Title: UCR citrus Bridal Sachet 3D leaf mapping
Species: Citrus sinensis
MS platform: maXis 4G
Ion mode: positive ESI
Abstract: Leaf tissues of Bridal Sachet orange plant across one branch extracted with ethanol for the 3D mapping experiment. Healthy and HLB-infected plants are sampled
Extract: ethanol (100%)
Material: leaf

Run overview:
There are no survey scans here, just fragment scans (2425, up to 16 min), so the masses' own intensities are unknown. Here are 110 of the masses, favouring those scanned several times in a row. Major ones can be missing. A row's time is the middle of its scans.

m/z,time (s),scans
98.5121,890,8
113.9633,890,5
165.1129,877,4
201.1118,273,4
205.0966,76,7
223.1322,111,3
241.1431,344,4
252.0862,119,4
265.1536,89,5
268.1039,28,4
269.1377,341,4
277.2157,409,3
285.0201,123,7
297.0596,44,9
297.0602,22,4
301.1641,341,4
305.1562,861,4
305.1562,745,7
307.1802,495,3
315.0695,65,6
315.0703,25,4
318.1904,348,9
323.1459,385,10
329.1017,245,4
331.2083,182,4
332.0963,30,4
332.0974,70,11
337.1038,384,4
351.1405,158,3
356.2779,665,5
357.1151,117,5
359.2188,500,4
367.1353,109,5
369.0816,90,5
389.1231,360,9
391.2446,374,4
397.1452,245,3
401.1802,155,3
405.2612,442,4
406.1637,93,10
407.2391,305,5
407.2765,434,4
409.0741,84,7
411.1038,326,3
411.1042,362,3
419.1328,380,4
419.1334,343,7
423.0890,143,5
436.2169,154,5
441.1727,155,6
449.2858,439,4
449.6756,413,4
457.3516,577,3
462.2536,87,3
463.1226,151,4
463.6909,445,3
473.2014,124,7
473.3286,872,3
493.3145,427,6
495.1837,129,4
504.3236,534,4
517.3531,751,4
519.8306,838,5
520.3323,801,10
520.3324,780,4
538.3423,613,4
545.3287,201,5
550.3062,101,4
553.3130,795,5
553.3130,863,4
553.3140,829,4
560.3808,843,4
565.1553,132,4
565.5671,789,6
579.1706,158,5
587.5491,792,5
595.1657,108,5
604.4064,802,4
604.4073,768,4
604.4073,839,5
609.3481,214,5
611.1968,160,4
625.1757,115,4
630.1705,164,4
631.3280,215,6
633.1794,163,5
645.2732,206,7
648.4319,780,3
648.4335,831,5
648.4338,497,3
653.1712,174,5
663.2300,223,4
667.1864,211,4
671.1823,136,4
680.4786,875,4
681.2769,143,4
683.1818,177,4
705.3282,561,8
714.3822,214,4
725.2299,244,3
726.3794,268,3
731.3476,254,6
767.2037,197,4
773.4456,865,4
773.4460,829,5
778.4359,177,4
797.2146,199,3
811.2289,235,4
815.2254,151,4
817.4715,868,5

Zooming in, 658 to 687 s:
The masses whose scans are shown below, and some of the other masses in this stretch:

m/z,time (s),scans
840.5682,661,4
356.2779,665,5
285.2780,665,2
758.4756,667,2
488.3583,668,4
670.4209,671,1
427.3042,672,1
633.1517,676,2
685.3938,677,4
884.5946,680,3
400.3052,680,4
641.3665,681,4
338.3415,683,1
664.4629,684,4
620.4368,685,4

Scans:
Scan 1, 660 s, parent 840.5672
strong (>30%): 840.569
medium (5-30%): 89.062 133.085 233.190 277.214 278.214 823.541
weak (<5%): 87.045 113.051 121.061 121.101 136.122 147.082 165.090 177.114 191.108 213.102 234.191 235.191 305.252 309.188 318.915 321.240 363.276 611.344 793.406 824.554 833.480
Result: Best ion formula, uncertain: C42H82NO15+.
Peak assignments:
87.045: C4H7O2+
121.101: C9H13+
133.085: C6H13O3+
165.090: C10H13O2+
191.108: C12H15O2+
233.190: C16H25O+
235.191: C12H27O4+
277.214: C18H29O2+
309.188: C14H29O7+
321.240: C20H33O3+
823.541: C42H79O15+ (NH3 lost)
840.569: C42H82NO15+ precursor
Structure candidates for C42H78O15 [M+NH4]+, most likely first:
CCCCCCCCc1ccc(OCCOCCOCCOCCOCCOCCOCCOCCOCCOCCOCCOCCOCCOCCO)cc1 (10%)
Triton X-100.14, CC(C)(C)CC(C)(C)c1ccc(OCCOCCOCCOCCOCCOCCOCCOCCOCCOCCOCCOCCOCCOCCO)cc1 (7%)
something else (83%)

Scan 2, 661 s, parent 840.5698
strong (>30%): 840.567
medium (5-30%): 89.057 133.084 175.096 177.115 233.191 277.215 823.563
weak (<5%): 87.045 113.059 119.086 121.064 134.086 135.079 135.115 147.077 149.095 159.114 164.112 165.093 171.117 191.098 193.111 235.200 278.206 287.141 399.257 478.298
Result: Composition C42H82NO15+; not identified further. A better scan would help confirm this.
Peak assignments:
87.045: C4H7O2+
113.059: C6H9O2+
119.086: C9H11+
121.064: C8H9O+
133.084: C6H13O3+
135.079: C9H11O+
135.115: C10H15+
149.095: C10H13O+
171.117: C13H15+
175.096: C8H15O4+
233.191: C16H25O+
277.215: C18H29O2+
287.141: C21H19O+
399.257: C18H39O9+
478.298: C23H44NO9+
840.567: C42H82NO15+ precursor

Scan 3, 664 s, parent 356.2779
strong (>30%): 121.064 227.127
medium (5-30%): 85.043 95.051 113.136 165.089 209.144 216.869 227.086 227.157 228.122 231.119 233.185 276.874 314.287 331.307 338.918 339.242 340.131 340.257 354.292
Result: Best ion formula, uncertain: C20H38NO4+.
Peak assignments:
121.064: C8H9O+
165.089: C10H13O2+
227.127: C12H19O4+
228.122: C11H18NO4+

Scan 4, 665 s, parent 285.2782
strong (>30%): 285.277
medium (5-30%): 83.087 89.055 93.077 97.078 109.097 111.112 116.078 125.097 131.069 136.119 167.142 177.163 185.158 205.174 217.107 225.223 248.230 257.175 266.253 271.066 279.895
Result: Composition C18H37O2+; not identified further. A better scan would help confirm this.

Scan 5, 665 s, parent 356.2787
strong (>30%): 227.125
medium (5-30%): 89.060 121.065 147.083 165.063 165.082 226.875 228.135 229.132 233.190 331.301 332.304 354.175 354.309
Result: Best ion formula, uncertain: C20H38NO4+. A better scan would help confirm this.
Peak assignments:
121.065: C8H9O+
227.125: C12H19O4+

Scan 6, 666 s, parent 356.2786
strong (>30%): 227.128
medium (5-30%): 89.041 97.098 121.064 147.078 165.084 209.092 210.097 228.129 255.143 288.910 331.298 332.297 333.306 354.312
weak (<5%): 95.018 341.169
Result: Best ion formula, uncertain: C20H38NO4+.
Peak assignments:
121.064: C8H9O+
227.128: C12H19O4+

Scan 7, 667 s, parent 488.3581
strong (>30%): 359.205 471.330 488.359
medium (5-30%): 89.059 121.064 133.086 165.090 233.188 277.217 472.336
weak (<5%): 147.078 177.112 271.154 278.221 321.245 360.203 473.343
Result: Likely CC(C)(C)CC(C)(C)c1ccc(OCCOCCOCCOCCOCCOCCO)cc1 (C26H46O7, [M+NH4]+).
Peak assignments:
121.064: C8H9O+
165.090: C10H13O2+
233.188: C16H25O+ (*CCOc1ccc(C(C)(C)CC(C)(C)C)cc1)
359.205: C18H31O7+ (*c1ccc(OCCOCCOCCOCCOCCOCCO)cc1)
360.203: C17H30NO7+
471.330: C26H47O7+ (NH3 lost)
488.359: C26H50NO7+ precursor
Structure candidates for C26H46O7 [M+NH4]+, most likely first:
CC(C)(C)CC(C)(C)c1ccc(OCCOCCOCCOCCOCCOCCO)cc1 (76%)
something else (24%)

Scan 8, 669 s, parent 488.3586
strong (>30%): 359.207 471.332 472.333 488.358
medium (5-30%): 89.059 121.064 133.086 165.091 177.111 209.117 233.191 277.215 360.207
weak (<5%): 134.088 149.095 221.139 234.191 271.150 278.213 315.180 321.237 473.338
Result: Likely CC(C)(C)CC(C)(C)c1ccc(OCCOCCOCCOCCOCCOCCO)cc1 (C26H46O7, [M+NH4]+).
Peak assignments:
121.064: C8H9O+
165.091: C10H13O2+
209.117: C12H17O3+
233.191: C16H25O+ (*CCOc1ccc(C(C)(C)CC(C)(C)C)cc1)
359.207: C18H31O7+ (*c1ccc(OCCOCCOCCOCCOCCOCCO)cc1)
471.332: C26H47O7+ (NH3 lost)
488.358: C26H50NO7+ precursor
Structure candidates for C26H46O7 [M+NH4]+, most likely first:
CC(C)(C)CC(C)(C)c1ccc(OCCOCCOCCOCCOCCOCCO)cc1 (76%)
something else (24%)

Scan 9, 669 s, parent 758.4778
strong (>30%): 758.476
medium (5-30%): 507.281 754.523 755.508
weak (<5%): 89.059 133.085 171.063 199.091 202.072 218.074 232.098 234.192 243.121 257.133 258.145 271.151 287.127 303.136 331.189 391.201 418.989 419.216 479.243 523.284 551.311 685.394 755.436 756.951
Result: Small ions: 89.059 C4H9O2+.

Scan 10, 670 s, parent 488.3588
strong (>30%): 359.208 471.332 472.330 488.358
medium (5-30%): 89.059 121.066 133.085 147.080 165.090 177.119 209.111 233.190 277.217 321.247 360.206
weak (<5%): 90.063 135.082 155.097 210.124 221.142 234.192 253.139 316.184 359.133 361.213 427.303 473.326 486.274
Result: Likely CC(C)(C)CC(C)(C)c1ccc(OCCOCCOCCOCCOCCOCCO)cc1 (C26H46O7, [M+NH4]+).
Peak assignments:
147.080: C10H11O+
165.090: C10H13O2+
233.190: C16H25O+ (*CCOc1ccc(C(C)(C)CC(C)(C)C)cc1)
359.208: C18H31O7+ (*c1ccc(OCCOCCOCCOCCOCCOCCO)cc1)
471.332: C26H47O7+ (NH3 lost)
488.358: C26H50NO7+ precursor
Structure candidates for C26H46O7 [M+NH4]+, most likely first:
CC(C)(C)CC(C)(C)c1ccc(OCCOCCOCCOCCOCCOCCO)cc1 (75%)
something else (25%)

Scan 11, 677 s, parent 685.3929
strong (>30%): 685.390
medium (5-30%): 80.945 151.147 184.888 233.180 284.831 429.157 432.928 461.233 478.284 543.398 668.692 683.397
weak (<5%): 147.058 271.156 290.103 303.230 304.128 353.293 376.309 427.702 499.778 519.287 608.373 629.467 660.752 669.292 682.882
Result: Composition C34H62KO11+; not identified further. Another ion of the same compound would help confirm this.

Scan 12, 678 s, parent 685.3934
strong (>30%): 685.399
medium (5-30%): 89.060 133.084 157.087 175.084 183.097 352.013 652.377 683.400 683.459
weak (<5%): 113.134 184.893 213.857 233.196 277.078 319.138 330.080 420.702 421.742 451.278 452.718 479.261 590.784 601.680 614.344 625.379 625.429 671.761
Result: Small ions: 113.134 C8H17+, 89.060 C4H9O2+.

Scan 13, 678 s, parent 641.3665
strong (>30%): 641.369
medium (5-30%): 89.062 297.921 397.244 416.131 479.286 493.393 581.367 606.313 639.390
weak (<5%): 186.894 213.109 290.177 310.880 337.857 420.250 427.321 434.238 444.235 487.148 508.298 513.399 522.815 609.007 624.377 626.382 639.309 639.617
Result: Composition C32H58KO10+; not identified further. Another ion of the same compound would help confirm this.

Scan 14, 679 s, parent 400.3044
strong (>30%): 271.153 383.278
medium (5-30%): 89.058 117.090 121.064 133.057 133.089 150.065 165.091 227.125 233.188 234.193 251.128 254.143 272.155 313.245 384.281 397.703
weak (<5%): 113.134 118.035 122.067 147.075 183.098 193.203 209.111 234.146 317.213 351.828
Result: Tentatively Triton X-45(n=4), CC(C)(C)CC(C)(C)c1ccc(OCCOCCOCCOCCO)cc1 (C22H38O5, [M+NH4]+). Class: Benzene and substituted derivatives.
Peak assignments:
117.090: C6H13O2+
121.064: C8H9O+
165.091: C10H13O2+
227.125: C12H19O4+
271.153: C14H23O5+
383.278: C22H39O5+ (NH3 lost)
Structure candidates for C22H38O5 [M+NH4]+, most likely first:
Triton X-45(n=4), CC(C)(C)CC(C)(C)c1ccc(OCCOCCOCCOCCO)cc1 (66%)
CCCCCC(C)(C)c1ccc(OCCOCCOCCOCCO)cc1 (3%)
something else (31%)

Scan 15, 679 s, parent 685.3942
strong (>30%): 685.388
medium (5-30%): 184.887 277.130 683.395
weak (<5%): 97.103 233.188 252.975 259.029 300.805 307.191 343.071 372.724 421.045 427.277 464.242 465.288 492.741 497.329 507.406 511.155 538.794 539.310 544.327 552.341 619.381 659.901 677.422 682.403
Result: Best ion formula, uncertain: C34H62KO11+. Another ion of the same compound would help confirm this.

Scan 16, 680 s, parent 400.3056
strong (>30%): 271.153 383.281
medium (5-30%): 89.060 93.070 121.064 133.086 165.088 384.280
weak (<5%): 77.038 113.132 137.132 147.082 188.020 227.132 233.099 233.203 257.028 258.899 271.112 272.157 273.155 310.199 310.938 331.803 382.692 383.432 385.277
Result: Tentatively Triton X-45(n=4), CC(C)(C)CC(C)(C)c1ccc(OCCOCCOCCOCCO)cc1 (C22H38O5, [M+NH4]+).
Peak assignments:
93.070: C7H9+
121.064: C8H9O+
271.153: C14H23O5+
383.281: C22H39O5+ (NH3 lost)
Structure candidates for C22H38O5 [M+NH4]+, most likely first:
Triton X-45(n=4), CC(C)(C)CC(C)(C)c1ccc(OCCOCCOCCOCCO)cc1 (65%)
CCCCCC(C)(C)c1ccc(OCCOCCOCCOCCO)cc1 (3%)
something else (32%)

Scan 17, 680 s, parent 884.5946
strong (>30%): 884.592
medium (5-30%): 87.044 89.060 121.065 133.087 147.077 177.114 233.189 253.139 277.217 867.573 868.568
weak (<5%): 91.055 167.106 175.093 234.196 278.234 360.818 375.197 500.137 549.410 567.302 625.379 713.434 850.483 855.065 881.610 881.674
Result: Small ions: 91.055 C7H7+, 89.060 C4H9O2+, 87.044 C4H7O2+.

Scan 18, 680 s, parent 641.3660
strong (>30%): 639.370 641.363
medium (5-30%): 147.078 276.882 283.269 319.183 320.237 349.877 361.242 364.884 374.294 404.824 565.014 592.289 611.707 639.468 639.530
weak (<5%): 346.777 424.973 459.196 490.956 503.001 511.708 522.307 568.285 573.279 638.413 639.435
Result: Best ion formula, uncertain: C32H58KO10+. Another ion of the same compound would help confirm this.

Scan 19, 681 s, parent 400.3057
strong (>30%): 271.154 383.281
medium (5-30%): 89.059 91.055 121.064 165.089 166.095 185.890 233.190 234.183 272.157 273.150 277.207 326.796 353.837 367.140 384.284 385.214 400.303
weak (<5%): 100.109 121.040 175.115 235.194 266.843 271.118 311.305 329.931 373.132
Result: Best ion formula, uncertain: C22H42NO5+.
Peak assignments:
91.055: C7H7+
121.064: C8H9O+
165.089: C10H13O2+
271.154: C14H23O5+
383.281: C22H39O5+ (NH3 lost)
400.303: C22H42NO5+ precursor

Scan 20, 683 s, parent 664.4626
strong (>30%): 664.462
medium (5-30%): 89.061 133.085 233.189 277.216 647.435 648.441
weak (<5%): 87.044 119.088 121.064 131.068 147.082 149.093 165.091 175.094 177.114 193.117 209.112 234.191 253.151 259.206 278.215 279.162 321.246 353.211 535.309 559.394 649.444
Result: Tentatively Oxtoxynol-10, CC(C)(C)CC(C)(C)c1ccc(OCCOCCOCCOCCOCCOCCOCCOCCOCCOCCO)cc1 (C34H62O11, [M+NH4]+). Class: Benzene and substituted derivatives.
Peak assignments:
87.044: C4H7O2+
89.061: C4H9O2+
121.064: C8H9O+
133.085: C6H13O3+
165.091: C10H13O2+
233.189: C16H25O+
259.206: C18H27O+
277.216: C18H29O2+
353.211: C23H29O3+
535.309: C26H47O11+
647.435: C34H63O11+ (NH3 lost)
664.462: C34H66NO11+ precursor
Structure candidates for C34H62O11 [M+NH4]+, most likely first:
Oxtoxynol-10, CC(C)(C)CC(C)(C)c1ccc(OCCOCCOCCOCCOCCOCCOCCOCCOCCOCCO)cc1 (60%)
CCCCCCCCc1ccc(OCCOCCOCCOCCOCCOCCOCCOCCOCCOCCO)cc1 (10%)
CCCCCC(C)(C)c1ccc(OCCOCCOCCOCCOCCOCCOCCOCCOCCOCCO)cc1 (4%)
something else (26%)

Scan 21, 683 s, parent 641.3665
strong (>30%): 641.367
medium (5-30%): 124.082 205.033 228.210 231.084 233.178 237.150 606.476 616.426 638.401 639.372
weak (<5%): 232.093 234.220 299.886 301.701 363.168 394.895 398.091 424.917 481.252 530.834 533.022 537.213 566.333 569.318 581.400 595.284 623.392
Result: Composition C32H58KO10+; not identified further. Another ion of the same compound would help confirm this.

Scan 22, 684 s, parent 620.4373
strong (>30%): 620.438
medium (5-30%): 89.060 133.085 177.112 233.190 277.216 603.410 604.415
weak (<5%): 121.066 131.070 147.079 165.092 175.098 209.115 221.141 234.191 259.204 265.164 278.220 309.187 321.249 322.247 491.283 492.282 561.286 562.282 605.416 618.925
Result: Tentatively Igepal CA, CC(C)(C)CC(C)(C)c1ccc(OCCOCCOCCOCCOCCOCCOCCOCCOCCO)cc1 (C32H58O10, [M+NH4]+). Class: Benzene and substituted derivatives.
Peak assignments:
89.060: C4H9O2+
121.066: C8H9O+
133.085: C6H13O3+
147.079: C10H11O+
177.112: C8H17O4+
209.115: C12H17O3+
233.190: C16H25O+
259.204: C18H27O+
265.164: C12H25O6+
277.216: C18H29O2+
491.283: C24H43O10+
603.410: C32H59O10+ (NH3 lost)
620.438: C32H62NO10+ precursor
Structure candidates for C32H58O10 [M+NH4]+, most likely first:
Igepal CA, CC(C)(C)CC(C)(C)c1ccc(OCCOCCOCCOCCOCCOCCOCCOCCOCCO)cc1 (58%)
CCCCCCCCc1ccc(OCCOCCOCCOCCOCCOCCOCCOCCOCCO)cc1 (13%)
something else (29%)

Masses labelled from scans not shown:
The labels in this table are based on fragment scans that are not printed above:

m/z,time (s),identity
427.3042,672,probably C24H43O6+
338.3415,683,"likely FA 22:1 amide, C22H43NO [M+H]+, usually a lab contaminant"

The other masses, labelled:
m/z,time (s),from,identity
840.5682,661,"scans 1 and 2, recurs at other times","tentatively C42H82NO15+ (perhaps background, or a peak's tail)"
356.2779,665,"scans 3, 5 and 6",tentatively C20H38NO4+
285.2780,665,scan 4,probably C18H37O2+
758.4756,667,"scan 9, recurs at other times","unlabelled (perhaps background, or a peak's tail)"
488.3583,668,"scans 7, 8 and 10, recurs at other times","likely CC(C)(C)CC(C)(C)c1ccc(OCCOCCOCCOCCOCCOCCO)cc1, C26H46O7 [M+NH4]+, usually a lab contaminant (perhaps background, or a peak's tail)"
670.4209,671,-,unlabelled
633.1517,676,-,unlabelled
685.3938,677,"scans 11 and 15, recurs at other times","probably C34H62KO11+ (perhaps background, or a peak's tail)"
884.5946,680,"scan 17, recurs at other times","unlabelled (perhaps background, or a peak's tail)"
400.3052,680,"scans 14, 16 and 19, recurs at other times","tentatively Triton X-45(n=4), C22H38O5 [M+NH4]+, usually a lab contaminant (perhaps background, or a peak's tail)"
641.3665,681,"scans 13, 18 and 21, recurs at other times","probably C32H58KO10+ (perhaps background, or a peak's tail)"
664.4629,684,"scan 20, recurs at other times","tentatively Oxtoxynol-10, C34H62O11 [M+NH4]+, usually a lab contaminant (perhaps background, or a peak's tail)"
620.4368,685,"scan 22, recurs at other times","tentatively Igepal CA, C32H58O10 [M+NH4]+, usually a lab contaminant (perhaps background, or a peak's tail)"